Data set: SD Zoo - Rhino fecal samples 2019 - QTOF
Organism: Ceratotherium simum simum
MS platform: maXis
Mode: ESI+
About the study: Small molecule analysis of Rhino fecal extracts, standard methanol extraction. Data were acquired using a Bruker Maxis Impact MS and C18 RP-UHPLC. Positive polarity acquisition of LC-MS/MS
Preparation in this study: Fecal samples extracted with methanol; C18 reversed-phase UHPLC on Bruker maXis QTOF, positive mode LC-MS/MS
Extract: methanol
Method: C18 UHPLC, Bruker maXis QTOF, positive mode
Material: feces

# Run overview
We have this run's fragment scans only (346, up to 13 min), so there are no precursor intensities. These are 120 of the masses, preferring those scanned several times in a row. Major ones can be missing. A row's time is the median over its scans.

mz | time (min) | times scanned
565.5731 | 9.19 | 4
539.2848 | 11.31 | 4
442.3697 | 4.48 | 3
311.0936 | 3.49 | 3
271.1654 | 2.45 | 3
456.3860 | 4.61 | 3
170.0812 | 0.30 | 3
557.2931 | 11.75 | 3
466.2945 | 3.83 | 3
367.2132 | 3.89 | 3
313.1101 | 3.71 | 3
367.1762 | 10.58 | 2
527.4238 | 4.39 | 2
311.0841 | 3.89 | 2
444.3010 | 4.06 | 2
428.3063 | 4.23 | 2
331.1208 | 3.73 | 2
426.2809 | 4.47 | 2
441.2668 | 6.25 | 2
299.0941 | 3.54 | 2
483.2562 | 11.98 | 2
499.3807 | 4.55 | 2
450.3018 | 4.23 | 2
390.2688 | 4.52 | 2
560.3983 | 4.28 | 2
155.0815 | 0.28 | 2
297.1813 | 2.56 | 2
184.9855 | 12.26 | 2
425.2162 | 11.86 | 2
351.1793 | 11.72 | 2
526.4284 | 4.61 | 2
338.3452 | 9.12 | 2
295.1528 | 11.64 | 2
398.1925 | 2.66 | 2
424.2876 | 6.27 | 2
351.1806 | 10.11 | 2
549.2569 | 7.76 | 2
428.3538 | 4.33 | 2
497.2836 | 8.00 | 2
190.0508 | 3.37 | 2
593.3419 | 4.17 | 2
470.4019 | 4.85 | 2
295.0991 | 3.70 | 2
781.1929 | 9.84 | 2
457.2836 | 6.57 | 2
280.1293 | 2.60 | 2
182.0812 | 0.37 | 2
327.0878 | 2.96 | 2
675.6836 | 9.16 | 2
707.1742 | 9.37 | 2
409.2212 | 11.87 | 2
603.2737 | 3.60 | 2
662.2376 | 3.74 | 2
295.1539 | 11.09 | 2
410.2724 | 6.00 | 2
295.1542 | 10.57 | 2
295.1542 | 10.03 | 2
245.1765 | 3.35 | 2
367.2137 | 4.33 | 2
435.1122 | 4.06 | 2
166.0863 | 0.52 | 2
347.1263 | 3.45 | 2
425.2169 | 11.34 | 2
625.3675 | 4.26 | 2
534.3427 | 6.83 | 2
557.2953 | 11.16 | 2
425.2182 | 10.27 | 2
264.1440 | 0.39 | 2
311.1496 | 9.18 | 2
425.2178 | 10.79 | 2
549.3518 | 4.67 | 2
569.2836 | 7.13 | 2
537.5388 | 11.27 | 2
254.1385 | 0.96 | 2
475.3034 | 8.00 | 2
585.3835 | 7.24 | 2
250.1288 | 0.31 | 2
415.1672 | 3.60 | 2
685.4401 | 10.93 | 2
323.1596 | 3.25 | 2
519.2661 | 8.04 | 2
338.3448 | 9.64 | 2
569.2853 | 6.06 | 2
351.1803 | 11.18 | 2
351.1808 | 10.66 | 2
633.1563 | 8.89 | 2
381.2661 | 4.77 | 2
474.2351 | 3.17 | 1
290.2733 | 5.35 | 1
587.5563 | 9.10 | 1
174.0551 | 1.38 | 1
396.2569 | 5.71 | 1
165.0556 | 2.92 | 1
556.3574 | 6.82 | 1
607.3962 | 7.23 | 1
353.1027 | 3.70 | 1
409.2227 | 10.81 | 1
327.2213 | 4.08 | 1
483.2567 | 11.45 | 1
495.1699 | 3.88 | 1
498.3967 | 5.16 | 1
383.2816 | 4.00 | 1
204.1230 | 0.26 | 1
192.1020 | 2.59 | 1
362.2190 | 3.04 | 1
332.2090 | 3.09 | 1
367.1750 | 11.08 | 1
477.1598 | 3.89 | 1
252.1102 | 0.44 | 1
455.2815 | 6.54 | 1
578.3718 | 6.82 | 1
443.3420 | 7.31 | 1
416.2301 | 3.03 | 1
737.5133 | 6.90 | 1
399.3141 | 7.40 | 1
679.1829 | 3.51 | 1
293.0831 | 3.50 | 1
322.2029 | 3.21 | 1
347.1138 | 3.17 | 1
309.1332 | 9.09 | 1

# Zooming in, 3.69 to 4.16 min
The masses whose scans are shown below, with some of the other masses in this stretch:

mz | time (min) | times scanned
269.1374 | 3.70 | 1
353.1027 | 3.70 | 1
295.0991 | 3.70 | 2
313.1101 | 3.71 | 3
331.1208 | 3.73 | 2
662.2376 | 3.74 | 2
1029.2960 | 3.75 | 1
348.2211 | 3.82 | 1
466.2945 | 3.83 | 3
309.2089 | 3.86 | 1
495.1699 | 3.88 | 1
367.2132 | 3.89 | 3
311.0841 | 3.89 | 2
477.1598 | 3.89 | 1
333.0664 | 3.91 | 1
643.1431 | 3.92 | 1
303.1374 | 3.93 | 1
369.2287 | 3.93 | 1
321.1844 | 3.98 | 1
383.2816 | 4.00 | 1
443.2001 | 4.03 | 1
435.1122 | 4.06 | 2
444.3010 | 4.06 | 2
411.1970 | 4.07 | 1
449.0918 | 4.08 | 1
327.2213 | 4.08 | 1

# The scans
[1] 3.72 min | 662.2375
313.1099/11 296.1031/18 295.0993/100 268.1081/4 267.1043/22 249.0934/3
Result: Formula candidates: C39H36NO9+, score 0.10.

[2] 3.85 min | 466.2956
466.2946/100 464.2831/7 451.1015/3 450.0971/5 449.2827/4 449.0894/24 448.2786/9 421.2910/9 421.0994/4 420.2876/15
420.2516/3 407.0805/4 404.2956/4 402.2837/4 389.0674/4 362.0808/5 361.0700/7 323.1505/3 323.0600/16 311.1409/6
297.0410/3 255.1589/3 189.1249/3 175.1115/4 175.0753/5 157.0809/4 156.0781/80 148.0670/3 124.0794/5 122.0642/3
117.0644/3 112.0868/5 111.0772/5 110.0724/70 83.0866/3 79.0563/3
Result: Best ion formula, uncertain: C24H40N3O6+. This scan alone may not settle the call.
Fragment ions: 83.0866: C6H11+; 110.0724: C5H8N3+; 112.0868: C5H10N3+; 175.0753: C11H11O2+; 175.1115: C12H15O+; 323.1505: C17H23O6+; 404.2956: C23H38N3O3+; 420.2876: C23H38N3O4+; 448.2786: C24H38N3O5+; 466.2946: C24H40N3O6+ (precursor)

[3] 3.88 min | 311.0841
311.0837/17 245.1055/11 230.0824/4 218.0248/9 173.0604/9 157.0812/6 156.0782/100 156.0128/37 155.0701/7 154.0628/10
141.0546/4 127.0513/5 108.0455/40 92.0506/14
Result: Tentatively Sulfadimethoxine, COc1cc(NS(=O)(=O)c2ccc(N)cc2)nc(OC)n1 (C12H14N4O4S, [M+H]+). This scan alone may not settle the call.
Structure candidates for C12H14N4O4S [M+H]+, most likely first: Sulfadimethoxine, COc1cc(NS(=O)(=O)c2ccc(N)cc2)nc(OC)n1, p=0.52; sulphamoprine, COc1cc(OC)nc(NS(=O)(=O)c2ccc(N)cc2)n1, p=0.06; Sulfadoxine, COc1ncnc(NS(=O)(=O)c2ccc(N)cc2)c1OC, p=0.03; none of these, p=0.39
Fragment ions: 92.0506: C6H6N+; 108.0455: C6H6NO+; 127.0513: C5H7N2O2+; 155.0701: C8H11O3+; 156.0128: C6H6NO2S+; 245.1055: C12H13N4O2+; 311.0837: C12H15N4O4S+ (precursor)

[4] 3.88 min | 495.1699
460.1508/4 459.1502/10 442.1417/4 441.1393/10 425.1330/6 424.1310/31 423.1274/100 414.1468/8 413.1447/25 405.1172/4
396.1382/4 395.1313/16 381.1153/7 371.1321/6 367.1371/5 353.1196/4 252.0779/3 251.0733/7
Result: Best ion formula, uncertain: C27H27O9+.
Fragment ions: 251.0733: C16H11O3+; 423.1274: C27H19O5+

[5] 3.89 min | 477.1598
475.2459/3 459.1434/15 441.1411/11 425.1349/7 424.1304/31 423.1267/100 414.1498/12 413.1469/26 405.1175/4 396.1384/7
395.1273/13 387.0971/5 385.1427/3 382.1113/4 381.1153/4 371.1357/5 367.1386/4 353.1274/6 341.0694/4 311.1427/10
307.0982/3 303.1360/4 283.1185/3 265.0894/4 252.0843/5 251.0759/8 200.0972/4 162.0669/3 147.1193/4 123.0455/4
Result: Best ion formula, uncertain: C27H25O8+. This scan alone may not settle the call.
Fragment ions: 251.0759: C9H15O8+; 311.1427: C23H19O+; 395.1273: C26H19O4+; 423.1267: C27H19O5+; 459.1434: C27H23O7+

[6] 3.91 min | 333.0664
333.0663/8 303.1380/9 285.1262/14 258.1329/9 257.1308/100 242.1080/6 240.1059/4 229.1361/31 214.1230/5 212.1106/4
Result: Appears at about the same time as scan 3, and the two masses fit one molecule, C12H14N4O4S, as [M+H]+ there and [M+Na]+ here. From this scan alone: Likely metal adduct ion.

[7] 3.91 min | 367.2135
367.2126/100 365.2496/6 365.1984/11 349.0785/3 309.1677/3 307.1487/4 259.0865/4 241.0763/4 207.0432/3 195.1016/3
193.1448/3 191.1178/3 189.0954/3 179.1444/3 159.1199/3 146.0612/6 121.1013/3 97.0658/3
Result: Best ion formula, uncertain: C18H32NaO6+. This scan alone may not settle the call.

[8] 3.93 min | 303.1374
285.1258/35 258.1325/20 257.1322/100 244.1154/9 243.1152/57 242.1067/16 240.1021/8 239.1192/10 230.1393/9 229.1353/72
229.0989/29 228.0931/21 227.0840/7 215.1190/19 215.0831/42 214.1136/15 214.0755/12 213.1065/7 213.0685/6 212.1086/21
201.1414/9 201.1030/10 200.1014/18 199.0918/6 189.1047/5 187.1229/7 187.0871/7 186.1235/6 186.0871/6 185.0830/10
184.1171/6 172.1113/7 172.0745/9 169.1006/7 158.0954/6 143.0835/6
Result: Ion C16H19N2O4+, likely [M+H]+ of C16H18N2O4; structure open.
Structure candidates for C16H18N2O4 [M+H]+, most likely first: C=CC1=C(C)C(=O)NC1=CC1=C(C)C(CCC(=O)O)C(=O)N1, p=0.14; C=CC1=C(C)C(=CC2=C(C)C(CCC(=O)O)C(=O)N2)NC1=O, p=0.13; none of these, p=0.73
Fragment ions: 143.0835: C6H11N2O2+; 158.0954: C11H12N+; 169.1006: C13H13+; 172.0745: C11H10NO+; 172.1113: C12H14N+; 187.0871: C11H11N2O+; 187.1229: C12H15N2+; 201.1030: C12H13N2O+; 212.1086: C14H14NO+; 213.0685: C12H9N2O2+; 215.0831: C12H11N2O2+; 215.1190: C13H15N2O+; 227.0840: C13H11N2O2+; 229.0989: C13H13N2O2+; 229.1353: C14H17N2O+; 239.1192: C15H15N2O+; 240.1021: C15H14NO2+; 243.1152: C14H15N2O2+; 285.1258: C16H17N2O3+

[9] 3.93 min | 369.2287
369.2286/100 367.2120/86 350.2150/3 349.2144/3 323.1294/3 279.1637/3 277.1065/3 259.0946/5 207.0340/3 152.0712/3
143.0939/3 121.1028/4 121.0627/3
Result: Best ion formula, uncertain: C18H34NaO6+. This scan alone may not settle the call.

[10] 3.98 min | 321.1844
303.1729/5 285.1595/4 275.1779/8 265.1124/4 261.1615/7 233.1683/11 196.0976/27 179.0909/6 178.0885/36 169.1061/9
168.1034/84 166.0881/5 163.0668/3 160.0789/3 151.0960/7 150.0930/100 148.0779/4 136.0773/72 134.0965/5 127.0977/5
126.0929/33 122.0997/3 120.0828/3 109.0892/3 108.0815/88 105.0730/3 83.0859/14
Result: Ion C17H25N2O4+, likely [M+H]+ of C17H24N2O4; structure open. This scan alone may not settle the call.
Fragment ions: 83.0859: C6H11+; 108.0815: C7H10N+; 126.0929: C7H12NO+; 134.0965: C9H12N+; 136.0773: C8H10NO+; 150.0930: C9H12NO+; 166.0881: C9H12NO2+; 168.1034: C9H14NO2+; 196.0976: C10H14NO3+; 261.1615: C15H21N2O2+; 275.1779: C16H23N2O2+; 303.1729: C17H23N2O3+

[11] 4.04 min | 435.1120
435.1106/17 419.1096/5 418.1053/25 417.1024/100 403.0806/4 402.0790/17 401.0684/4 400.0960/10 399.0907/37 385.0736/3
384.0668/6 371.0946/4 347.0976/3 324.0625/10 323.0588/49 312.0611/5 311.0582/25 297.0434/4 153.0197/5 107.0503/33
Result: Ion C24H19O8+, likely [M+H]+ of C24H18O8; structure open.

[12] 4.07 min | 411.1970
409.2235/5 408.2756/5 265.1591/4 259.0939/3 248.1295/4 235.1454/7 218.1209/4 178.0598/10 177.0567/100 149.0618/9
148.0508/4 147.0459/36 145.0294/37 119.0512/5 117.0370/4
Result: Likely COc1cc(C=CC(=O)NCCCCNC(=O)C=Cc2ccc(O)cc2)ccc1O (C23H26N2O5, [M+H]+). Likely class: Cinnamic acids and derivatives.
Structure candidates for C23H26N2O5 [M+H]+, most likely first: COc1cc(C=CC(=O)NCCCCNC(=O)C=Cc2ccc(O)cc2)ccc1O, p=0.70; Coumaroyl feruloylputrescine, COc1cc(C=CC(=O)N(CCCCN)C(=O)C=Cc2ccc(O)cc2)ccc1O, p=0.04; none of these, p=0.26
Fragment ions: 145.0294: C9H5O2+; 147.0459: C9H7O2+ coumaroyl acylium; 235.1454: C13H19N2O2+ (*NCCCCNC(=O)C=Cc1ccc(O)cc1)

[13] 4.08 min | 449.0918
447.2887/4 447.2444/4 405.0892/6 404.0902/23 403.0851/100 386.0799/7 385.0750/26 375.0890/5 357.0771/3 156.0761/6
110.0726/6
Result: Ion C24H17O9+, likely [M+H]+ of C24H16O9; structure open. This scan alone may not settle the call.
Fragment ions: 375.0890: C22H15O6+; 385.0750: C23H13O6+; 403.0851: C23H15O7+

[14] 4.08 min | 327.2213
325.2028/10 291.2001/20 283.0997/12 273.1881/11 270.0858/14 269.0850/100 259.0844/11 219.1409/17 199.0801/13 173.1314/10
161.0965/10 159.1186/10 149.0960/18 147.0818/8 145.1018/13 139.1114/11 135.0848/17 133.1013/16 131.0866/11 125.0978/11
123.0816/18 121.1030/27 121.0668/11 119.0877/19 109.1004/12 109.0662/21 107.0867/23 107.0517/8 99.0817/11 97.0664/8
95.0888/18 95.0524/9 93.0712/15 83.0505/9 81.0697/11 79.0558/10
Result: Mass differences fit 2 H2O to 291.2001, 3 H2O to 273.1881. By mass alone: 125.0978 C8H13O+, 121.1030 C9H13+, 107.0867 C8H11+, 97.0664 C6H9O+, 93.0712 C7H9+, 79.0558 C6H7+.

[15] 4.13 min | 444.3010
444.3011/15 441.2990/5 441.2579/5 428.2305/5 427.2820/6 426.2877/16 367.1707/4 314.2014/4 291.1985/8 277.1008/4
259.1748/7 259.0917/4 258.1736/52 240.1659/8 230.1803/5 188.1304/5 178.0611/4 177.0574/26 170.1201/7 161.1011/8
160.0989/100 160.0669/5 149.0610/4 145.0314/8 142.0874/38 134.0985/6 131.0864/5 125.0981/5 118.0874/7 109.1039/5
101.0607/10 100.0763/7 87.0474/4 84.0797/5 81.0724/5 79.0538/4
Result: Mass differences fit H2O to 426.2877. By mass alone: 118.0874 C5H12NO2+, 84.0797 C5H10N+.

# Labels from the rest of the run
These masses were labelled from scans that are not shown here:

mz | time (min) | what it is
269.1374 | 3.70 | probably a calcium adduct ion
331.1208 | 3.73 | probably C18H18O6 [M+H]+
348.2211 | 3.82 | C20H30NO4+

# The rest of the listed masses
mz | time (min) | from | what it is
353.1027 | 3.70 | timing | probably [M+Na]+ of the molecule that gives 331.1208 (C18H18O6)
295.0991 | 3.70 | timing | probably [M+H-2H2O]+ of the molecule that gives 331.1208 (C18H18O6)
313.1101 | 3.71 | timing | probably [M+H-H2O]+ of the molecule that gives 331.1208 (C18H18O6)
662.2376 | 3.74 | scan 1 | no label
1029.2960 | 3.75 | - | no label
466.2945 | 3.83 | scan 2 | tentatively C24H40N3O6+
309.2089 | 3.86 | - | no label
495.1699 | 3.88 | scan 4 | tentatively C27H27O9+
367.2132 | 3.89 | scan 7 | tentatively C18H32NaO6+
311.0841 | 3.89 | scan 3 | tentatively Sulfadimethoxine, C12H14N4O4S [M+H]+, often an added standard
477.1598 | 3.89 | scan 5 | tentatively C27H25O8+
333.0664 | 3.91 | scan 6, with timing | probably [M+Na]+ of the molecule that gives 311.0841 (tentatively Sulfadimethoxine), often an added standard
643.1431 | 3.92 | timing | probably [2M+Na]+ of the molecule that gives 311.0841 (tentatively Sulfadimethoxine), often an added standard
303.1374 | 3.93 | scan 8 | probably C16H18N2O4 [M+H]+
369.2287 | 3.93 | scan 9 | tentatively C18H34NaO6+
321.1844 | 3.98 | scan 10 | probably C17H24N2O4 [M+H]+
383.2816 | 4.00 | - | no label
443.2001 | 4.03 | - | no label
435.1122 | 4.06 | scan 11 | probably C24H18O8 [M+H]+
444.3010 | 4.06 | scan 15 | no label
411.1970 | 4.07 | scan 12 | likely COc1cc(C=CC(=O)NCCCCNC(=O)C=Cc2ccc(O)cc2)ccc1O, C23H26N2O5 [M+H]+
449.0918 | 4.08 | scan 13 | probably C24H16O9 [M+H]+
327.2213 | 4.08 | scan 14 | no label

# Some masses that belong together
- At 3.73 min, 4 masses probably come from one molecule, C18H18O6: 331.1208 [M+H]+, 353.1027 [M+Na]+, 313.1101 [M+H-H2O]+ and 295.0991 [M+H-2H2O]+.
- At 3.89 min, 3 masses probably come from one molecule, tentatively Sulfadimethoxine (C12H14N4O4S), often an added standard: 311.0841 [M+H]+, 333.0664 [M+Na]+ and 643.1431 [2M+Na]+.